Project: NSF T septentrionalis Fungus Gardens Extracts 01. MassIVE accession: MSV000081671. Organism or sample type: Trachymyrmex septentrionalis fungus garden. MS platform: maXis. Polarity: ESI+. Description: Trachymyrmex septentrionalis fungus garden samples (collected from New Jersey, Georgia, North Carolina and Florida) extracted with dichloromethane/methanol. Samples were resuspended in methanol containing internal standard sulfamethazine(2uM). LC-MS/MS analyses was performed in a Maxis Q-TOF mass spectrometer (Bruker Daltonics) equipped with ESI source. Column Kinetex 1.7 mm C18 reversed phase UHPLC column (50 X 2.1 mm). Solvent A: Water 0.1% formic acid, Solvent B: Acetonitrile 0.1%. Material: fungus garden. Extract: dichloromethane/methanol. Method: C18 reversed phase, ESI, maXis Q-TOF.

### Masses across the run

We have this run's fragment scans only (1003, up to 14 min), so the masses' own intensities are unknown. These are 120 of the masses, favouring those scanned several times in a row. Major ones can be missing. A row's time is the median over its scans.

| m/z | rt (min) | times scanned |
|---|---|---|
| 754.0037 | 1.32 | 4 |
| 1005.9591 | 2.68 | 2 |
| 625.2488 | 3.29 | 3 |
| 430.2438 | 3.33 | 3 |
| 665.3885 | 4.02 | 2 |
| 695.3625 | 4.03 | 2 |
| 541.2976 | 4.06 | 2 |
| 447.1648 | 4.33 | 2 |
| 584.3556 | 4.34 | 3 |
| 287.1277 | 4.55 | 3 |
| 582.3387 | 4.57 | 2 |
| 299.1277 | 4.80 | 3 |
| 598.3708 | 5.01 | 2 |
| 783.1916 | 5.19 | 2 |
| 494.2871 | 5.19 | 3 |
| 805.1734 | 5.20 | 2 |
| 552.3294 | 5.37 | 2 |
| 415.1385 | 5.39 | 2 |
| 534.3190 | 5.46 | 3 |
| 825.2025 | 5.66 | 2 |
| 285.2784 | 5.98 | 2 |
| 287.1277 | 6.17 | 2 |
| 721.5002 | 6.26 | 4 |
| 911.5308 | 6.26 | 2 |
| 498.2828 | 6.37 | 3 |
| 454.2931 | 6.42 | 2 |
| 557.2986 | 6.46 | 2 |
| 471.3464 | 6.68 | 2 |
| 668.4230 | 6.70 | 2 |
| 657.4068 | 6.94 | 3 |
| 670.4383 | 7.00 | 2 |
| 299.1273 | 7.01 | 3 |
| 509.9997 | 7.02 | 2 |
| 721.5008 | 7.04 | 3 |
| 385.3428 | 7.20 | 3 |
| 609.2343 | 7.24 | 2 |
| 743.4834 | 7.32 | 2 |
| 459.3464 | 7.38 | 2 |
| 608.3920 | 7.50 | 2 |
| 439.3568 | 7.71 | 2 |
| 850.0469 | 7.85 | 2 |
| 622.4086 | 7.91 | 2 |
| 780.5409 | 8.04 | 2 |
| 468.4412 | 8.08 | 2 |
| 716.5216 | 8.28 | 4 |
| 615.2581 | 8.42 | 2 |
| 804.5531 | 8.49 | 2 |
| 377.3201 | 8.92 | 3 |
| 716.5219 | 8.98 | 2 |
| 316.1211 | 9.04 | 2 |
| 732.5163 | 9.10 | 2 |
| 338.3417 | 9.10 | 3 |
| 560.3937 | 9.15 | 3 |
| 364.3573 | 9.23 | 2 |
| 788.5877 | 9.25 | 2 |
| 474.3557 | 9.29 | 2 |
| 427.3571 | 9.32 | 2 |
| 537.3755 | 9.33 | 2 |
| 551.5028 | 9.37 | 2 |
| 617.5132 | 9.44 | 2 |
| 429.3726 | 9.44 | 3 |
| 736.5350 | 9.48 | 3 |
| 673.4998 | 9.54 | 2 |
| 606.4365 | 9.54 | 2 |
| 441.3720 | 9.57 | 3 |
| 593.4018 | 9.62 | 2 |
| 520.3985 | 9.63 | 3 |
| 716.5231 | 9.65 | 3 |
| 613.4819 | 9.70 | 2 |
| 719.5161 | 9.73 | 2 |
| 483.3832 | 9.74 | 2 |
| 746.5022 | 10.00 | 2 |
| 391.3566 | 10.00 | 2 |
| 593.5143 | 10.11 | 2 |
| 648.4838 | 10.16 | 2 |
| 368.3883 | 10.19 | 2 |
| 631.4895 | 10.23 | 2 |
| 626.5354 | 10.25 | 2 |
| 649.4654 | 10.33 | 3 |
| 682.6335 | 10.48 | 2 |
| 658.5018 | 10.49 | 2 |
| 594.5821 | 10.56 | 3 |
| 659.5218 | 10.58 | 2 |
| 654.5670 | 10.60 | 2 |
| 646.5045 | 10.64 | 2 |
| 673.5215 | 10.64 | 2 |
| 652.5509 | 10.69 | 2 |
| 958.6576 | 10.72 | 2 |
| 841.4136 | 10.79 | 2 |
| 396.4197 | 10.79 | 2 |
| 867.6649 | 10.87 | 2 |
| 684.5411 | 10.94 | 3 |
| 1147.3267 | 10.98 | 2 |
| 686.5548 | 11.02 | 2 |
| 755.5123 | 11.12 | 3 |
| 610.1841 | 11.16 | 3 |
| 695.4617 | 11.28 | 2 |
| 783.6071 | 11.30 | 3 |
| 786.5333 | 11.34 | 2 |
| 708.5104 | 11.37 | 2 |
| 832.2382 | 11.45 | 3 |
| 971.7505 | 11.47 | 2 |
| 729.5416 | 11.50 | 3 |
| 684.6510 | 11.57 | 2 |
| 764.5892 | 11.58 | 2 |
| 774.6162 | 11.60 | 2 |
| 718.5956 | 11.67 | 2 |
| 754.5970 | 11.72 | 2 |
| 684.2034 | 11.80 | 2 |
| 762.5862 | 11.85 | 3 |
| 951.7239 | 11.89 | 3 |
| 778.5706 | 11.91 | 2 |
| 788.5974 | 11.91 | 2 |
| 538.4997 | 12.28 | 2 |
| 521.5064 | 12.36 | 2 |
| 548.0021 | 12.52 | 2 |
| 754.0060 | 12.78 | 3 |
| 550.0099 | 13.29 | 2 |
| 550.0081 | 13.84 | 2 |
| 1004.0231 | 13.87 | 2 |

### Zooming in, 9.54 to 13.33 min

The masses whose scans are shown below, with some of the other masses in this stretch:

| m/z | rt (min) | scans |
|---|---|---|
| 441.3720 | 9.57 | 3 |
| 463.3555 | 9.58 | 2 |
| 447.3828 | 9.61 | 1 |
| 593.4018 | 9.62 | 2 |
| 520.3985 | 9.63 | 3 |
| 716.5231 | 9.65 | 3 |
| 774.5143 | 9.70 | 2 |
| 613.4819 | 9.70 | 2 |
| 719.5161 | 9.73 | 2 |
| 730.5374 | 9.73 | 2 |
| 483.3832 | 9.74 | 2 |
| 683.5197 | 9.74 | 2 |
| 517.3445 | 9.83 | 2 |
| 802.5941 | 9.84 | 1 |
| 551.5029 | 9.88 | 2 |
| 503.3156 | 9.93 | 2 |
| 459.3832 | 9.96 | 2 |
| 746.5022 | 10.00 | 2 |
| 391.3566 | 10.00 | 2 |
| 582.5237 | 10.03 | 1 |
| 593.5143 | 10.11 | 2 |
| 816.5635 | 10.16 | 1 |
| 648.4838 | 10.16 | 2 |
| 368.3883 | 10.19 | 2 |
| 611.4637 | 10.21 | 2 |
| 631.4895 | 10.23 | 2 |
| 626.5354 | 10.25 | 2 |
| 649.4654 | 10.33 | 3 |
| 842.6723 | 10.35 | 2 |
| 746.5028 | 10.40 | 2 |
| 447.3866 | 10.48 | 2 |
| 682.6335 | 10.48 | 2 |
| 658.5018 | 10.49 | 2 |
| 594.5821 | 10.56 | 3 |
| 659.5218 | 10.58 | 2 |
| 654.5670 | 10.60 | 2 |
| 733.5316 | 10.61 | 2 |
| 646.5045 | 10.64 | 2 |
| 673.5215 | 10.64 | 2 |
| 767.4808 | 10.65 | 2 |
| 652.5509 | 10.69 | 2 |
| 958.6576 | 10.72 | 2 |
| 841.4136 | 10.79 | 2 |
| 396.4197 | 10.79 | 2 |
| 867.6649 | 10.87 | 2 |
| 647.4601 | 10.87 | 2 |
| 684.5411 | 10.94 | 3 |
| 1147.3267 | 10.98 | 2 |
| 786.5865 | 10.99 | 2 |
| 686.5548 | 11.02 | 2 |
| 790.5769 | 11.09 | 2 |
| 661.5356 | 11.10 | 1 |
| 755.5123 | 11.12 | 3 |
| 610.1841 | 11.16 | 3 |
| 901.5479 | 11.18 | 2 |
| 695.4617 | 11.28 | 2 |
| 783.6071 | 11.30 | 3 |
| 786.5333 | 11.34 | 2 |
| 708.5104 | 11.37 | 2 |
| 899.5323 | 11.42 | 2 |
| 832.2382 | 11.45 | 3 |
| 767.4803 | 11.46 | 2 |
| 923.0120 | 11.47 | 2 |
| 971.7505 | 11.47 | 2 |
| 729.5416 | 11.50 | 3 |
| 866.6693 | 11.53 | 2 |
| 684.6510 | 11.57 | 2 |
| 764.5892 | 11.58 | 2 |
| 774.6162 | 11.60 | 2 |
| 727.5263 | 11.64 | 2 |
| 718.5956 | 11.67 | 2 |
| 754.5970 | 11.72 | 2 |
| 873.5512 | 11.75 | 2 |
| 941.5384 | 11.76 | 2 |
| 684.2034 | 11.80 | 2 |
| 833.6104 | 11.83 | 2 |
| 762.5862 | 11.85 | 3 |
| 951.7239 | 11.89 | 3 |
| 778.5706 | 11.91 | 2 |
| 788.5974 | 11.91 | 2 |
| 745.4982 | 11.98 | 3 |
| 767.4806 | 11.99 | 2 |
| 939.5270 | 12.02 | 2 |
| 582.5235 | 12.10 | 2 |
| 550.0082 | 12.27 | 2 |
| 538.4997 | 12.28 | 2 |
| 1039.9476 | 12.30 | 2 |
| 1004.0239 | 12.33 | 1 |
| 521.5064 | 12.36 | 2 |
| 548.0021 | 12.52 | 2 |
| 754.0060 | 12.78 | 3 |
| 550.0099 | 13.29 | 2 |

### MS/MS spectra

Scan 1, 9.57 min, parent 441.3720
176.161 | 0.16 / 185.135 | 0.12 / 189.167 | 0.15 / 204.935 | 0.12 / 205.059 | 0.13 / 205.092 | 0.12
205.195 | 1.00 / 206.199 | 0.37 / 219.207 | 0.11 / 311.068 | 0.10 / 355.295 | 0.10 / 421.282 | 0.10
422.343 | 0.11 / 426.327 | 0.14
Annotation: Composition C30H49O2+; not identified further. Much of the strong signal is not assigned to this ion.

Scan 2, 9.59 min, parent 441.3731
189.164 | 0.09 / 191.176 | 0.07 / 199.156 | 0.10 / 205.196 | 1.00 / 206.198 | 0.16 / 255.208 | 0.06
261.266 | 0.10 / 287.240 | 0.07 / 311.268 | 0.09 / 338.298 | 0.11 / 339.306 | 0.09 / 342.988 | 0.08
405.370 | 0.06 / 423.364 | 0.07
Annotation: Ion formula probably C30H49O2+.

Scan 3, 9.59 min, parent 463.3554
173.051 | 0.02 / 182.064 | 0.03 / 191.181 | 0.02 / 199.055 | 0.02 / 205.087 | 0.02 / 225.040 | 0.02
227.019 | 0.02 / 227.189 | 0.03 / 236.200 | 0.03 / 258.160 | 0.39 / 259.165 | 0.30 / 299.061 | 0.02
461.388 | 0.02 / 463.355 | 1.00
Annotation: Ion formula probably C30H48NaO2+. This ion alone may not settle the call.
Assigned peaks: 463.355: C30H48NaO2+ (precursor) | 258.160: C15H23NaO2+•

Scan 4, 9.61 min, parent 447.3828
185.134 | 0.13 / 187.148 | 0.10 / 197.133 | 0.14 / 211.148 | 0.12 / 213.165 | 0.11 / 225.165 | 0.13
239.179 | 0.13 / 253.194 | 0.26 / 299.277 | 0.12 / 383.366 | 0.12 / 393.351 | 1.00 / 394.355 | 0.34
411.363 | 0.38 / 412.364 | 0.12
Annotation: Likely formula C29H50O3 ([M+H]+, ion C29H51O3+).
Assigned peaks: 411.363: C29H47O+ | 393.351: C29H45+ | 383.366: C28H47+ | 239.179: C18H23+ | 213.165: C16H21+ | 211.148: C16H19+ | 187.148: C14H19+

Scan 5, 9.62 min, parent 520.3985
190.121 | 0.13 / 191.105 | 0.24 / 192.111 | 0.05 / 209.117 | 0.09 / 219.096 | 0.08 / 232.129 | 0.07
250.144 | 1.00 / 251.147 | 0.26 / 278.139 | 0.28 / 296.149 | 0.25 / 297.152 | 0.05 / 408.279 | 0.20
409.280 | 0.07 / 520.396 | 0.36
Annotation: Ion formula probably C31H54NO5+. A better scan would help confirm this.
Assigned peaks: 520.396: C31H54NO5+ (precursor) | 296.149: C15H22NO5+ | 278.139: C15H20NO4+ | 250.144: C14H20NO3+ | 209.117: C12H17O3+

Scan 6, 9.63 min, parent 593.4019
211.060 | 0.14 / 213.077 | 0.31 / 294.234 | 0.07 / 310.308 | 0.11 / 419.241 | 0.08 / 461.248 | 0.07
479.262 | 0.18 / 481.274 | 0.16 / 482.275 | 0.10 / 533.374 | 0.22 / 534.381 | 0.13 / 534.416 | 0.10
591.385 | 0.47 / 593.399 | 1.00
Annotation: Ion formula probably C32H58NaO8+. A better scan would help confirm this.

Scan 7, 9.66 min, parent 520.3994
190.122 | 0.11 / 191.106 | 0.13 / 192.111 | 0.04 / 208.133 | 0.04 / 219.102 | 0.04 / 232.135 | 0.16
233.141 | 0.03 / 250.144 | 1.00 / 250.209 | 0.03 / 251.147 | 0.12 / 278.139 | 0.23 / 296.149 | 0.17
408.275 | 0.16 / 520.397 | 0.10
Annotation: Ion formula probably C31H54NO5+. A better scan would help confirm this.
Assigned peaks: 520.397: C31H54NO5+ (precursor) | 408.275: C23H38NO5+ | 296.149: C15H22NO5+ | 278.139: C15H20NO4+ | 250.144: C14H20NO3+ | 191.106: C12H15O2+ | 190.122: C12H16NO+

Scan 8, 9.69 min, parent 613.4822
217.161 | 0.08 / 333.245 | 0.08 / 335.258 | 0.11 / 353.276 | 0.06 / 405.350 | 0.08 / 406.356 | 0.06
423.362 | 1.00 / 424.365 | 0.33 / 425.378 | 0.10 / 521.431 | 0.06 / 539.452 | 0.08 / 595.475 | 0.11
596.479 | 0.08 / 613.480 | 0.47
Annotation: Likely formula C39H64O5 ([M+H]+, ion C39H65O5+). A better scan would help confirm this.
Assigned peaks: 613.480: C39H65O5+ (precursor) | 425.378: C30H49O+ | 423.362: C30H47O+ | 405.350: C30H45+ | 335.258: C21H35O3+

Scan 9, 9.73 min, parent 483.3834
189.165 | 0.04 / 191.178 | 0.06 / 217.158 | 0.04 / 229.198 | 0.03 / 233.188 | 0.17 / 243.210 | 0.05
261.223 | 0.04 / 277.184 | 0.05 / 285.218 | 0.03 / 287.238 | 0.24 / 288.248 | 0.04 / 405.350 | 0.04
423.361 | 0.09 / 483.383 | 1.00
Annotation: Ion formula probably C32H51O3+.

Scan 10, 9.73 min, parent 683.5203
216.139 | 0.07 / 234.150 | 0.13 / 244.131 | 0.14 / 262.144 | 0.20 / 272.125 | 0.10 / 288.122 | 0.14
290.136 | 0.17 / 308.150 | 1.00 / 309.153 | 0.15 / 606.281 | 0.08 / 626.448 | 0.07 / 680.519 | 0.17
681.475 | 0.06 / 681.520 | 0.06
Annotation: Ion formula probably C38H71N2O8+. This ion alone may not settle the call.
Assigned peaks: 308.150: C16H22NO5+ | 288.122: C16H18NO4+ | 272.125: C13H20O6+• | 262.144: C15H20NO3+

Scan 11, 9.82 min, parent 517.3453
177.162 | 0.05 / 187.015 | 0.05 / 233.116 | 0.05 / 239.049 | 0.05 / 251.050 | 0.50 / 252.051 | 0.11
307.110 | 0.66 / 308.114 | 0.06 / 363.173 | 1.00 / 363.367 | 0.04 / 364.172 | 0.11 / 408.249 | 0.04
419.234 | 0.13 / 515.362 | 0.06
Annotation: Likely formula C31H49O4P ([M+H]+, ion C31H50O4P+). Likely class: Organic phosphoric acids and derivatives. A better scan would help confirm this.
Ranked candidates for C31H49O4P [M+H]+: CC(C)OP(=O)(Oc1ccc(C(C)(C)C)cc1C(C)(C)C)Oc1ccc(C(C)(C)C)cc1C(C)(C)C (in silico): 0.13 | CCCOP(=O)(Oc1ccc(C(C)(C)C)cc1C(C)(C)C)Oc1ccc(C(C)(C)C)cc1C(C)(C)C (in silico): 0.06 | none of these: 0.81
Assigned peaks: 419.234: C24H36O4P+ | 363.173: C20H28O4P+ | 307.110: C16H20O4P+ | 187.015: C7H8O4P+

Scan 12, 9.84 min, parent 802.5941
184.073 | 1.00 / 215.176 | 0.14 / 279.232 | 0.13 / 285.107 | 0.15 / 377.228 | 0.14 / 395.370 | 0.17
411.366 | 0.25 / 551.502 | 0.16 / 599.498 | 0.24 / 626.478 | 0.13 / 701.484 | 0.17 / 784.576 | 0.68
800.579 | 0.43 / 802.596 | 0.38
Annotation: A weak lead: PC 36:2;O, C44H84NO9P, [M+H]+.

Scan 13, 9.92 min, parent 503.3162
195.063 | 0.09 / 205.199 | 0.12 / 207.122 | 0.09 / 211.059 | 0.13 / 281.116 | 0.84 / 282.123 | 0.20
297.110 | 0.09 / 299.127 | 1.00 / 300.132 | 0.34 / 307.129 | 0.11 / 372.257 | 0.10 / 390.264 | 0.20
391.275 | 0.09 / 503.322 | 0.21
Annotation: Ion formula probably C33H43O4+.
Assigned peaks: 299.127: C18H19O4+ | 281.116: C18H17O3+

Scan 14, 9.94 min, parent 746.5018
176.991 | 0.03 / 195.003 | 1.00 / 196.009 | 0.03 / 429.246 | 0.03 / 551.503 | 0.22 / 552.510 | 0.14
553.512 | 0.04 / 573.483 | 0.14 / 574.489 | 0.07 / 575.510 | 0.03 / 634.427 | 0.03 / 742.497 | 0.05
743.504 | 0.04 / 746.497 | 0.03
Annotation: Ion formula probably C38H75NaO10P+.

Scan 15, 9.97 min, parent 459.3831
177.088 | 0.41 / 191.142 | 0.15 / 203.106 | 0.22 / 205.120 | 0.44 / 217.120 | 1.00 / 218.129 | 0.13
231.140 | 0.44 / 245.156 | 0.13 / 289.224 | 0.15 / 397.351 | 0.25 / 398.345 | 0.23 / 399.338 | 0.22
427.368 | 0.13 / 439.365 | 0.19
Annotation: Ion formula probably C30H51O3+.

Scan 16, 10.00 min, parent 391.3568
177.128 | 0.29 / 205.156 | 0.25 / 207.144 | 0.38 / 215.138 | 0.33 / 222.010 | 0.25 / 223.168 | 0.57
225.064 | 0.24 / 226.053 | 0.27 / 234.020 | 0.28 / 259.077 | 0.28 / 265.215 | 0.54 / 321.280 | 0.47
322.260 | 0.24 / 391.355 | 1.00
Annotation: Ion formula probably C26H47O2+. Much of the strong signal is not assigned to this ion.

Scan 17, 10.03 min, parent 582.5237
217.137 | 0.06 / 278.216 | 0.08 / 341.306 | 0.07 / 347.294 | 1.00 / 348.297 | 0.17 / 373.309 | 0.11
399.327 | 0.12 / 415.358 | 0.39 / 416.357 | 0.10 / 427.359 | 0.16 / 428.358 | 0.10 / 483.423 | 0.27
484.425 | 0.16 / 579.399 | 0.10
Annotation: Formula candidates: C39H68NO2+, score 0.53. The first would be C39H67NO2 as [M+H]+. Under C39H68NO2+: assigned ions: 415.358 C28H47O2+, 399.327 C27H43O2+, 373.309 C25H41O2+, 347.294 C23H39O2+.

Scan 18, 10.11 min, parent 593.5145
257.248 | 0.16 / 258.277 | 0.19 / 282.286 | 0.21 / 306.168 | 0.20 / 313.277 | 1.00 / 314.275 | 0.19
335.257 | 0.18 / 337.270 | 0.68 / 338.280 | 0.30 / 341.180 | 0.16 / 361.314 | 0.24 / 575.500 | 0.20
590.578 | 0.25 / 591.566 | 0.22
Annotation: Ion formula probably C37H69O5+.

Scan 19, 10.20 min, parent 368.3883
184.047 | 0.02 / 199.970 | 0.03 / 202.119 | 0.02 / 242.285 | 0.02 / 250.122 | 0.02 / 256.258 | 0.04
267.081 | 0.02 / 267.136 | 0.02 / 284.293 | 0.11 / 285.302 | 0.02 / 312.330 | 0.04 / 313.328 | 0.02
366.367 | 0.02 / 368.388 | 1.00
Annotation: Composition C24H50NO+; not identified further. A better scan would help confirm this.

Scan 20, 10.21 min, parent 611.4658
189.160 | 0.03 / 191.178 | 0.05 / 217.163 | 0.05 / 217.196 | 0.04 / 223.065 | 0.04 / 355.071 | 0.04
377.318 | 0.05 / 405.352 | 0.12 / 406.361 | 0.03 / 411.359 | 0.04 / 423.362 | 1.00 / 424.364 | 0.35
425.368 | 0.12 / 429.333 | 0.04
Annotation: Likely formula C39H62O5 ([M+H]+, ion C39H63O5+). A better scan would help confirm this.
Assigned peaks: 423.362: C30H47O+ | 405.352: C30H45+

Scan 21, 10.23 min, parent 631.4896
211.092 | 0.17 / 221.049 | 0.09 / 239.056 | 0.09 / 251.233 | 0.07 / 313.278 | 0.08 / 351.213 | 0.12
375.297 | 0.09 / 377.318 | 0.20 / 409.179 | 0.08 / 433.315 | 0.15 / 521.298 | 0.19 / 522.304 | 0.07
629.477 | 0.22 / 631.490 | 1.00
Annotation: Ion formula probably C37H68NaO6+. This ion alone may not settle the call.

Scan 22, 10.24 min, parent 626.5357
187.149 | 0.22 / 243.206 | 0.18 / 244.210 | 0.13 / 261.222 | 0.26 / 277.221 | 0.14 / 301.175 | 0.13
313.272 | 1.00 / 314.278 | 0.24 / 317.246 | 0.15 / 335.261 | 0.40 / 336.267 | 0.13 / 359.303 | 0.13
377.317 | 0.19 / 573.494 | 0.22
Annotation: Ion formula probably C37H72NO6+.

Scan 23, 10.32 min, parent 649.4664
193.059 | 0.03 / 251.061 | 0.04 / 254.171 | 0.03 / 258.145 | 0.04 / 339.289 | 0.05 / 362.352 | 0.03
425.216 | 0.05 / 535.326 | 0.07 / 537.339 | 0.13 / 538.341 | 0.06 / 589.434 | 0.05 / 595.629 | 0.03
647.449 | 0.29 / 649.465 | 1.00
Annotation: Ion formula probably C36H66NaO8+. This ion alone may not settle the call.

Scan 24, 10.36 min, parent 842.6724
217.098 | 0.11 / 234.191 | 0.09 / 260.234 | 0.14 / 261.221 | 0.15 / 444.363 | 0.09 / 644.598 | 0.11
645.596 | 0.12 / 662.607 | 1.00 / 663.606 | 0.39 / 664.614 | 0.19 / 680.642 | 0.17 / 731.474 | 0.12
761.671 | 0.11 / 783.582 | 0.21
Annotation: Likely formula C48H91NO10 ([M+H]+, ion C48H92NO10+).
Assigned peaks: 663.606: C46H79O2+ | 662.607: C42H80NO4+ | 645.596: C46H77O+ | 644.598: C42H78NO3+ | 444.363: C32H46N+ | 261.221: C18H29O+

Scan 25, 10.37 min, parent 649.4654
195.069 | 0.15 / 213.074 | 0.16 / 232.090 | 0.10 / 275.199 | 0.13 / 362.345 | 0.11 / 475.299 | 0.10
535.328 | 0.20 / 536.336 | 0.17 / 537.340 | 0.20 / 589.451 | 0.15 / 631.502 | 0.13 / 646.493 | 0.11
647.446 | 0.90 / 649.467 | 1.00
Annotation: Ion formula probably C36H66NaO8+. This ion alone may not settle the call.

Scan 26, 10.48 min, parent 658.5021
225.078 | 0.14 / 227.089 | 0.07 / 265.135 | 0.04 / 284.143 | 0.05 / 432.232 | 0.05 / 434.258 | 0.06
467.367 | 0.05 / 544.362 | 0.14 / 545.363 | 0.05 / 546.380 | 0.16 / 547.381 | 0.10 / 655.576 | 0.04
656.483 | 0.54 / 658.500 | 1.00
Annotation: Ion formula probably C38H69NNaO6+. This ion alone may not settle the call.

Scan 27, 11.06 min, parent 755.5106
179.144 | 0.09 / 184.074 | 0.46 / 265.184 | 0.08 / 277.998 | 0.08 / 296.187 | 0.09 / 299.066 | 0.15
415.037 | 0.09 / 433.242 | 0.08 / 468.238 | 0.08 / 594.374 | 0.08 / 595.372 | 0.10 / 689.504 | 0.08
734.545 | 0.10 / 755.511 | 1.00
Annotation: Reads as siloxane background ion. A better scan would help confirm this.

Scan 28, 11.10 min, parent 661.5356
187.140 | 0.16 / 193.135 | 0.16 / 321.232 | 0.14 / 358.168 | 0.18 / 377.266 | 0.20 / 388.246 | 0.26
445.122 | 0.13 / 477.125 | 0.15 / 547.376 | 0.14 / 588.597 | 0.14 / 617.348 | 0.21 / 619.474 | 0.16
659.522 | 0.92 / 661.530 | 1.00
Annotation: Formula candidates: C36H73N2O8+, score 0.19.

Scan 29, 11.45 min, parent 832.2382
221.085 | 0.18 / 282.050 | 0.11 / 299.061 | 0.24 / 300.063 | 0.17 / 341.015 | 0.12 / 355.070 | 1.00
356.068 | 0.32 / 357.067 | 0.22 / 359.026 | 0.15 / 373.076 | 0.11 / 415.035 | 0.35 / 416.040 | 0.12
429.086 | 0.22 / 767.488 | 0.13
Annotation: Reads as siloxane background ion. A better scan would help confirm this.

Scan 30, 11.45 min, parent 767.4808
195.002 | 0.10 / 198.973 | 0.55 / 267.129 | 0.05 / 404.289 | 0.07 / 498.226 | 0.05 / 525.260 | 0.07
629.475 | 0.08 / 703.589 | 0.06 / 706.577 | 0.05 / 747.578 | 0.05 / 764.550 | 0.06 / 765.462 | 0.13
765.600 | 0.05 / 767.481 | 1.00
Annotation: Ion formula probably C40H73NaO10P+. A better scan would help confirm this.

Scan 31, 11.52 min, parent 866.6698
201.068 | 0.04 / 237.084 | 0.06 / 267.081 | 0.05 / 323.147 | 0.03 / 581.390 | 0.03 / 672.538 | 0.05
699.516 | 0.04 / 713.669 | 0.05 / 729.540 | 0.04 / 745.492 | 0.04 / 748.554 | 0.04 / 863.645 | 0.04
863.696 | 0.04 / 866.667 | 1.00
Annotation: Composition C48H93NNaO10+; not identified further. This ion alone may not settle the call.

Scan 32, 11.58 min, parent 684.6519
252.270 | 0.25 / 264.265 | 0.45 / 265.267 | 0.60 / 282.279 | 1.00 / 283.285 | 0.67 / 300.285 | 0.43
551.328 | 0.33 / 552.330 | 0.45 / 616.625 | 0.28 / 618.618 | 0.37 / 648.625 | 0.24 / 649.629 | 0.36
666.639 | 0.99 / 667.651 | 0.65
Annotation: Ion formula probably C42H86NO5+. Much of the strong signal is not assigned to this ion.

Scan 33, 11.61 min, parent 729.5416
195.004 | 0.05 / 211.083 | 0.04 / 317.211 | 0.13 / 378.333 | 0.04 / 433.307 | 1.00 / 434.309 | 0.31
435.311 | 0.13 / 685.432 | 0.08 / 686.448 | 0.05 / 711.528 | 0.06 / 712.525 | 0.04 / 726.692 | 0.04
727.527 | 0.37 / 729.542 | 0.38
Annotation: Ion formula probably C46H74NaO5+.
Assigned peaks: 729.542: C46H74NaO5+ (precursor) | 433.307: C28H42NaO2+ | 317.211: C20H29O3+

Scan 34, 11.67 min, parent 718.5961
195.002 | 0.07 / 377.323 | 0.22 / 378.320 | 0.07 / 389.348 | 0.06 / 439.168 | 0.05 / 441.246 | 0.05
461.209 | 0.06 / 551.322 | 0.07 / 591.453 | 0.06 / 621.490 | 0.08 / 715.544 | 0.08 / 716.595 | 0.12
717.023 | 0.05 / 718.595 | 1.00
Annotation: Ion formula probably C42H81NNaO6+. This ion alone may not settle the call.

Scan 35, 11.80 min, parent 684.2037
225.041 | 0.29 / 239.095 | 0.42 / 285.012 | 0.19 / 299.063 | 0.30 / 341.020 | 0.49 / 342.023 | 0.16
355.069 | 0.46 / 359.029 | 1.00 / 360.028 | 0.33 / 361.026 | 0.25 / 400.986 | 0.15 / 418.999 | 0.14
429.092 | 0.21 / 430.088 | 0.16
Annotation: Reads as siloxane background ion.

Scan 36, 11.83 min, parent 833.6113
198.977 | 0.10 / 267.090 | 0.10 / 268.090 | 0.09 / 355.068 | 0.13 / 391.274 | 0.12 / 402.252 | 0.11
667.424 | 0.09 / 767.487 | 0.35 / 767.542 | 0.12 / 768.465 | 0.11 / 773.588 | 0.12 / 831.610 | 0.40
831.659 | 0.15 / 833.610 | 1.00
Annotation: Precursor loses C2H4O2 to 773.588.

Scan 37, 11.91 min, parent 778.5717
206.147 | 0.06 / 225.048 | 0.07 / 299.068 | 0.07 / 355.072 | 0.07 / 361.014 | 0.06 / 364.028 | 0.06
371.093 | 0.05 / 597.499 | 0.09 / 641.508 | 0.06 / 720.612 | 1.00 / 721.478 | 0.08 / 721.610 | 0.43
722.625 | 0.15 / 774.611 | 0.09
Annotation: Ion formula probably C45H81NO7P+. A better scan would help confirm this. Much of the strong signal is not assigned to this ion.

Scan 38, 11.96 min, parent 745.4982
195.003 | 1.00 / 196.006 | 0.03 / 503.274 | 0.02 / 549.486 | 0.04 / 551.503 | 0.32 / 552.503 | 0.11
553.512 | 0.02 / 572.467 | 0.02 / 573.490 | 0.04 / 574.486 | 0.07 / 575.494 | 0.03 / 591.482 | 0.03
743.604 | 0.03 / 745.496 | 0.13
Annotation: Likely formula C38H75O10P ([M+Na]+, ion C38H75NaO10P+).
Assigned peaks: 745.496: C38H75NaO10P+ (precursor) | 195.003: C3H9NaO6P+

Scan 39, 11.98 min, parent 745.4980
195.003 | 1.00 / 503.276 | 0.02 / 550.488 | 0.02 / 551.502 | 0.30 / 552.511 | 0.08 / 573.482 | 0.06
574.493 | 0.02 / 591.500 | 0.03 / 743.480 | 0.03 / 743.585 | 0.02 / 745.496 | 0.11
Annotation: Likely formula C38H75O10P ([M+Na]+, ion C38H75NaO10P+).
Assigned peaks: 745.496: C38H75NaO10P+ (precursor) | 573.482: C35H66NaO4+ | 195.003: C3H9NaO6P+

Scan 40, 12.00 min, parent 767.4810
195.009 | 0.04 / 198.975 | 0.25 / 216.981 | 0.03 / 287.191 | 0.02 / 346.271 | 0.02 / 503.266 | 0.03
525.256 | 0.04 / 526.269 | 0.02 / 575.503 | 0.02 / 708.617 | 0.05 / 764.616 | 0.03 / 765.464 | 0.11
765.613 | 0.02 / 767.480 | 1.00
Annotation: Ion formula probably C40H73NaO10P+. A better scan would help confirm this.

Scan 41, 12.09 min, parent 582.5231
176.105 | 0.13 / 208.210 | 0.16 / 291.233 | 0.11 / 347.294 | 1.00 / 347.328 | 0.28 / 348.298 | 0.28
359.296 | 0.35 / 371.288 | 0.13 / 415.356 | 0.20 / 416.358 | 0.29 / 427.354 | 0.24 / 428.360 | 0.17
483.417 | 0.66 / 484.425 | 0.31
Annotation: Formula candidates: C39H68NO2+, score 0.51. The first would be C39H67NO2 as [M+H]+. Under C39H68NO2+: fragment formulas: 483.417 C33H55O2+, 415.356 C28H47O2+, 359.296 C24H39O2+, 347.294 C23H39O2+.

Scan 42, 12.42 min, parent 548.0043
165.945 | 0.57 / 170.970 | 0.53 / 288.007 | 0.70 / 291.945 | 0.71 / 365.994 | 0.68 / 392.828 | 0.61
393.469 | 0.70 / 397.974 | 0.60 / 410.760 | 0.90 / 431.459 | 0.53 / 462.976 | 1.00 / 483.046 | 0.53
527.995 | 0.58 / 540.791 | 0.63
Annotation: Reads as inorganic or metal-containing ion.

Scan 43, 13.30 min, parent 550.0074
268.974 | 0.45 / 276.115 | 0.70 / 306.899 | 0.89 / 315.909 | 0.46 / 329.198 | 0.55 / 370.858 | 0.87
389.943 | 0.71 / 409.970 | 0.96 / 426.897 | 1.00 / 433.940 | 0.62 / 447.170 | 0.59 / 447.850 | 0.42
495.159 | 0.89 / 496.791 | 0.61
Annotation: Reads as inorganic or metal-containing ion.

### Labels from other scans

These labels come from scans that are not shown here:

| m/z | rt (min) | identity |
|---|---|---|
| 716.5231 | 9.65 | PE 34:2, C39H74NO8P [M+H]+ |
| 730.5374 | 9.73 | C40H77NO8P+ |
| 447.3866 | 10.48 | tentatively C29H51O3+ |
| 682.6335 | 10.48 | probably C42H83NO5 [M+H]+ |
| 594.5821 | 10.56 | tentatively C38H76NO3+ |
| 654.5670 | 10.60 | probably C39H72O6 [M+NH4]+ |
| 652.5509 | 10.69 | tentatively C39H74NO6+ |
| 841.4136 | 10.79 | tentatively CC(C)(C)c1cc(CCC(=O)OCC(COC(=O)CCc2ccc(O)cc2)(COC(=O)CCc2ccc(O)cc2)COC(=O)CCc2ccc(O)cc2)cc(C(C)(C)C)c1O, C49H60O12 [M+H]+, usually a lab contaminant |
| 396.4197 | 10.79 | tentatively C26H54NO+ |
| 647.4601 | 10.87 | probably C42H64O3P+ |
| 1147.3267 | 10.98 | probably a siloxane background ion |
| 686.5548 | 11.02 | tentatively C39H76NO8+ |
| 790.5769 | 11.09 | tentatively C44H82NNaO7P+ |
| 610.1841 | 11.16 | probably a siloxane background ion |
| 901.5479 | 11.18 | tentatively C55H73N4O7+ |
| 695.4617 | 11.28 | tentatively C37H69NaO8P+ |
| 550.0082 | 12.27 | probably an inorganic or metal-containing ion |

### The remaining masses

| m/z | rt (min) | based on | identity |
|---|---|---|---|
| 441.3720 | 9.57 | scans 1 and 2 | probably C30H49O2+ (the spectrum may be mixed) |
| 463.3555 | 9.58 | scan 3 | tentatively C30H48NaO2+ |
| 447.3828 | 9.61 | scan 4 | probably C29H50O3 [M+H]+ |
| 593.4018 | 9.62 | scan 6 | tentatively C32H58NaO8+ |
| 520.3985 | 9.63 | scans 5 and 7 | tentatively C31H54NO5+ |
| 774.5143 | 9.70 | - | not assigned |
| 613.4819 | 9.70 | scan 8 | probably C39H64O5 [M+H]+ |
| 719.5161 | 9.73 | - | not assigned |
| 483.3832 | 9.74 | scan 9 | tentatively C32H51O3+ |
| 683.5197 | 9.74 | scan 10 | tentatively C38H71N2O8+ |
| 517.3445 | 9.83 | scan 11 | probably C31H49O4P [M+H]+ |
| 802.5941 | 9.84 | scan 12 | tentatively PC 36:2;O, C44H84NO9P [M+H]+ |
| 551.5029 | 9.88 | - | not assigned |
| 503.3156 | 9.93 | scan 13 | tentatively C33H43O4+ |
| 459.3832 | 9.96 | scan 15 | tentatively C30H51O3+ |
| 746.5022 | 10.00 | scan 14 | perhaps an isotope peak of C38H75NaO10P+ |
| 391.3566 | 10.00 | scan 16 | tentatively C26H47O2+ (the spectrum may be mixed) |
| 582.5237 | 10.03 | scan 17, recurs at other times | not assigned (perhaps background, or a peak's tail) |
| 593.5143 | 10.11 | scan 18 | tentatively C37H69O5+ |
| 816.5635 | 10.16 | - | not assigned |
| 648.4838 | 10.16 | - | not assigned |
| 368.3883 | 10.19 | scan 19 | probably C24H50NO+ |
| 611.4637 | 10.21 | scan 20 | probably C39H62O5 [M+H]+ |
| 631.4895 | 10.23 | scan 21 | tentatively C37H68NaO6+ |
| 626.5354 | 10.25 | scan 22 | tentatively C37H72NO6+ |
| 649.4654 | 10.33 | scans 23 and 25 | tentatively C36H66NaO8+ |
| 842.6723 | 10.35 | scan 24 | probably C48H91NO10 [M+H]+ |
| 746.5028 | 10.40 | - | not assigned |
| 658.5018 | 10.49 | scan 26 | tentatively C38H69NNaO6+ |
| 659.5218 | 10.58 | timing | probably [M+Na]+ of the molecule that gives 654.5670 (C39H72O6) |
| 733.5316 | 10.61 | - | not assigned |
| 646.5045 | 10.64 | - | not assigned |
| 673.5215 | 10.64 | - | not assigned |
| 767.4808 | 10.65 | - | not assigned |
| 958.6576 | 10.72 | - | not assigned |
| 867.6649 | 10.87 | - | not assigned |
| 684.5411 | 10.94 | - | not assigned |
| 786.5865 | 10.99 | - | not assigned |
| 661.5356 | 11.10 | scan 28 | not assigned |
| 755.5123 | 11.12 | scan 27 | probably a siloxane background ion |
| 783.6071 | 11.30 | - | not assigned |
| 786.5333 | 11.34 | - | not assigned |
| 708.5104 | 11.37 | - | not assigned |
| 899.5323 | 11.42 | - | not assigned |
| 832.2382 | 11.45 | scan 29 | probably a siloxane background ion |
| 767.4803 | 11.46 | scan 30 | tentatively C40H73NaO10P+ |
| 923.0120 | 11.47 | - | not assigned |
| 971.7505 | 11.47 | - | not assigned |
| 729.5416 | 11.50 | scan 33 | tentatively C46H74NaO5+ |
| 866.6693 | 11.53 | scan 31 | probably C48H93NNaO10+ |
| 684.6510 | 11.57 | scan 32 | tentatively C42H86NO5+ (the spectrum may be mixed) |
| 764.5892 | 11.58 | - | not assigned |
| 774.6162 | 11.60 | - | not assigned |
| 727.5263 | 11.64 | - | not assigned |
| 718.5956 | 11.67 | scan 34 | tentatively C42H81NNaO6+ |
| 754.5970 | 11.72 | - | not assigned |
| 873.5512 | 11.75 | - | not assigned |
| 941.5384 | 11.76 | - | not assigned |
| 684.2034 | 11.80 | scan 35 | probably a siloxane background ion |
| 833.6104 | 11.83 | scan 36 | not assigned |
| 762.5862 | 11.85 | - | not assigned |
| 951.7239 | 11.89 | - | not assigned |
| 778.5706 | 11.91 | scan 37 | tentatively C45H81NO7P+ (the spectrum may be mixed) |
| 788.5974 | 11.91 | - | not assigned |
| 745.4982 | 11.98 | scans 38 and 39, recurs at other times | probably C38H75O10P [M+Na]+ (perhaps background, or a peak's tail) |
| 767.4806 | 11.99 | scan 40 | tentatively C40H73NaO10P+ |
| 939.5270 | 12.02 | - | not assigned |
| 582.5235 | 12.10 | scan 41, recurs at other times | not assigned (perhaps background, or a peak's tail) |
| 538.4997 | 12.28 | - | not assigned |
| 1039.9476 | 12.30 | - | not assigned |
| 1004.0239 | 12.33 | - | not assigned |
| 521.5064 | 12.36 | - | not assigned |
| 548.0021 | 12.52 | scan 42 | probably an inorganic or metal-containing ion |
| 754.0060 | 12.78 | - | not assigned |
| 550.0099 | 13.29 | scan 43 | probably an inorganic or metal-containing ion |

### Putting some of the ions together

- At 10.60 min, 2 masses probably come from one molecule, C39H72O6: 654.5670 [M+NH4]+ and 659.5218 [M+Na]+.